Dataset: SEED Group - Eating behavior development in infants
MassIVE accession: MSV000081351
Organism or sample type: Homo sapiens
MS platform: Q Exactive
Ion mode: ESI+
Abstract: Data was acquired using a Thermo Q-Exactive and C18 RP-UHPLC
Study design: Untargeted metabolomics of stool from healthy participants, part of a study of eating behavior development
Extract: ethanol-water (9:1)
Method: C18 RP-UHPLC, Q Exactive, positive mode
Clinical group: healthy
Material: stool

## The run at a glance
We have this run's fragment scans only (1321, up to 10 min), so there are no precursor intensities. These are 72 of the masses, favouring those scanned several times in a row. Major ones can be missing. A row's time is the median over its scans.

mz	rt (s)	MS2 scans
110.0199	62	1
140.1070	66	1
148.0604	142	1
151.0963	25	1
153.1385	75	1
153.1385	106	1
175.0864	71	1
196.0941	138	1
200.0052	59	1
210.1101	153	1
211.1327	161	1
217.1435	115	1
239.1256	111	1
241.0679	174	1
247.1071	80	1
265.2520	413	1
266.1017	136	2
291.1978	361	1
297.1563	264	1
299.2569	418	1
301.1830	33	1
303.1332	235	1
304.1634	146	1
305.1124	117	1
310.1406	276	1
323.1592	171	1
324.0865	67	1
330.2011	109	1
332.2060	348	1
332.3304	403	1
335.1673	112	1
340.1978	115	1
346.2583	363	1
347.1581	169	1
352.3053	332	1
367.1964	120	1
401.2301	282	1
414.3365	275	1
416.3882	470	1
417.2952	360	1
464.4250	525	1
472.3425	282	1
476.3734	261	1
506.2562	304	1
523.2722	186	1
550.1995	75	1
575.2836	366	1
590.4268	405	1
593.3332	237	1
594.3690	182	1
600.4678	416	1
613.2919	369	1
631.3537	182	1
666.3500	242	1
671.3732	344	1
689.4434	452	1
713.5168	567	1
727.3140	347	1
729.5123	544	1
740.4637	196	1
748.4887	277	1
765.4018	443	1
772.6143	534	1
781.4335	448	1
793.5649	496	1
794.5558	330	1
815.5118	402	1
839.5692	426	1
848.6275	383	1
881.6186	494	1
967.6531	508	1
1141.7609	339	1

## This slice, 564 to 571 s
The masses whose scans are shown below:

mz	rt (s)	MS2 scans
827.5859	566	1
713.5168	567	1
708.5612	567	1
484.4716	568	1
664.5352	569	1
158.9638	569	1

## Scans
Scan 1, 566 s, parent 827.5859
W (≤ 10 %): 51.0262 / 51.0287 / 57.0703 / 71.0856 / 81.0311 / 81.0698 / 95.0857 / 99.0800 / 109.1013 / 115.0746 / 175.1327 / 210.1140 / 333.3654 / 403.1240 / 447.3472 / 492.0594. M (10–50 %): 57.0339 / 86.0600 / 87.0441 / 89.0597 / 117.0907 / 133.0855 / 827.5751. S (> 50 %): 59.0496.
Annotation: By mass alone: 89.0597 C4H9O2+, 87.0441 C4H7O2+, 86.0600 C4H8NO+, 81.0698 C6H9+, 71.0856 C5H11+, 59.0496 C3H7O+, 57.0339 C3H5O+. Commonly read as 89.0597 (polyethylene glycol unit), though other structures fit.

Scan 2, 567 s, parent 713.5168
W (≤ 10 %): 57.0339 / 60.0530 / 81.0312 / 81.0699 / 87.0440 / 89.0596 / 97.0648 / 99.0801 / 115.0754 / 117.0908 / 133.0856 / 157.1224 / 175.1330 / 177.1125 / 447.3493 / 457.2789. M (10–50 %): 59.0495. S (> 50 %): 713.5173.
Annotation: [M+Na]+ of C38H74O10; a weak lead is CCCCCCCCCCCC(=O)OCCOCCOCCOCCOCCOCCOCCOC(=O)CCCCCCCCCCC or something close to it. This ion alone may not settle the call. Estimated probability 0.55.
Annotated peaks:
  m/z 713.5173 precursor
  m/z 457.2789 C22H42NaO8+
  m/z 175.1330 C9H19O3+
  m/z 157.1224 C9H17O2+
  m/z 117.0908 C6H13O2+
  m/z 115.0754 C6H11O2+
  m/z 99.0801 C6H11O+
  m/z 97.0648 C6H9O+
  m/z 87.0440 C4H7O2+
  m/z 81.0699 C6H9+
  m/z 81.0312 C3H6NaO+
  m/z 59.0495 C3H7O+
  m/z 57.0339 C3H5O+

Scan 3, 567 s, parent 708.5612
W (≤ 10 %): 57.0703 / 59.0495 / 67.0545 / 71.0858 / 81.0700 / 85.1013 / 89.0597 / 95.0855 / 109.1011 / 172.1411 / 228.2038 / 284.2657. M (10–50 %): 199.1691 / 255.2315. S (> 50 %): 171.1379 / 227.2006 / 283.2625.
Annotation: Appears at about the same time as scan 2, and together they fit one molecule, C38H74O10, as [M+Na]+ there and [M+NH4]+ here. The ion is then C38H78NO10+.
Annotated peaks:
  m/z 283.2625 C18H35O2+
  m/z 255.2315 C16H31O2+
  m/z 227.2006 C14H27O2+
  m/z 199.1691 C12H23O2+
  m/z 171.1379 C10H19O2+
  m/z 57.0703 C4H9+

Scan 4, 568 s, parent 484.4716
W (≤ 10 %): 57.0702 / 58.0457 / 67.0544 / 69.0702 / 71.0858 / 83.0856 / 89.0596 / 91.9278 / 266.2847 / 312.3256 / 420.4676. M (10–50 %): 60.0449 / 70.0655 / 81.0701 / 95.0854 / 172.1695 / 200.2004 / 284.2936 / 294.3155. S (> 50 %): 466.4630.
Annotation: Ion C30H62NO3+, likely [M+H]+ of C30H61NO3; structure open. Estimated probability 0.95. Class: Sphingolipids.
Annotated peaks:
  m/z 466.4630 C30H60NO2+ (H2O lost)
  m/z 312.3256 C20H42NO+
  m/z 294.3155 C20H40N+
  m/z 284.2936 C18H38NO+
  m/z 266.2847 C18H36N+
  m/z 200.2004 C12H26NO+
  m/z 172.1695 C10H22NO+
  m/z 95.0854 C7H11+
  m/z 83.0856 C6H11+
  m/z 81.0701 C6H9+
  m/z 71.0858 C5H11+
  m/z 70.0655 C4H8N+
  m/z 69.0702 C5H9+
  m/z 67.0544 C5H7+
  m/z 60.0449 C2H6NO+
  m/z 57.0702 C4H9+

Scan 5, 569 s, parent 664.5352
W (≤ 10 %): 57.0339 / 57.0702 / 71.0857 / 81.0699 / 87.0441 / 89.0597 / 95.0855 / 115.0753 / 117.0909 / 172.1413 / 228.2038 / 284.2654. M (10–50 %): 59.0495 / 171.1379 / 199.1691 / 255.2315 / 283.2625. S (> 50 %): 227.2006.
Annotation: [M+NH4]+ of C36H70O9; a weak lead is CCCCCCCCCCCCCCCC(=O)OCCOCCOCCOCCOCCOCCOC(=O)CCCCCCC or something close to it. Estimated probability 0.52. Class: Fatty Acyls.
Structure candidates for C36H70O9 [M+NH4]+, most likely first:
  CCCCCCCCCCCCCCCC(=O)OCCOCCOCCOCCOCCOCCOC(=O)CCCCCCC, p=0.29
  CCCCCCCCCCCC(=O)OCCOCCOCCOCCOCCOCCOC(=O)CCCCCCCCCCC, p=0.28
  CCCCCCCCCCCCCC(=O)OCCOCCOCCOCCOCCOCCOC(=O)CCCCCCCCC (in silico), p=0.04
  none of these, p=0.39
Annotated peaks:
  m/z 283.2625 C18H35O2+
  m/z 255.2315 C16H31O2+
  m/z 227.2006 C14H27O2+
  m/z 199.1691 C12H23O2+
  m/z 171.1379 C10H19O2+
  m/z 59.0495 C3H7O+

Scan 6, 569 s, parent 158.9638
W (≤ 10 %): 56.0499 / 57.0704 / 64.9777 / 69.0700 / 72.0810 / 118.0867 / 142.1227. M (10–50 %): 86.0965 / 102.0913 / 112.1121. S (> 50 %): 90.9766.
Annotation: Unknown.

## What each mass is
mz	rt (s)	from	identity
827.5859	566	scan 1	unknown
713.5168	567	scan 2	tentatively CCCCCCCCCCCC(=O)OCCOCCOCCOCCOCCOCCOCCOC(=O)CCCCCCCCCCC or an isomer, C38H74O10 [M+Na]+, usually a lab contaminant
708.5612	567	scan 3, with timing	probably [M+NH4]+ of the molecule that gives 713.5168 (C38H74O10), usually a lab contaminant
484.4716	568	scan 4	probably C30H61NO3 [M+H]+
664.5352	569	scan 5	tentatively CCCCCCCCCCCCCCCC(=O)OCCOCCOCCOCCOCCOCCOC(=O)CCCCCCC or an isomer, C36H70O9 [M+NH4]+, usually a lab contaminant
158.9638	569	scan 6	unknown

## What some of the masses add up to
- At 567 s, 2 masses probably come from one molecule, tentatively CCCCCCCCCCCC(=O)OCCOCCOCCOCCOCCOCCOCCOC(=O)CCCCCCCCCCC or an isomer (C38H74O10), usually a lab contaminant: 713.5168 [M+Na]+ and 708.5612 [M+NH4]+.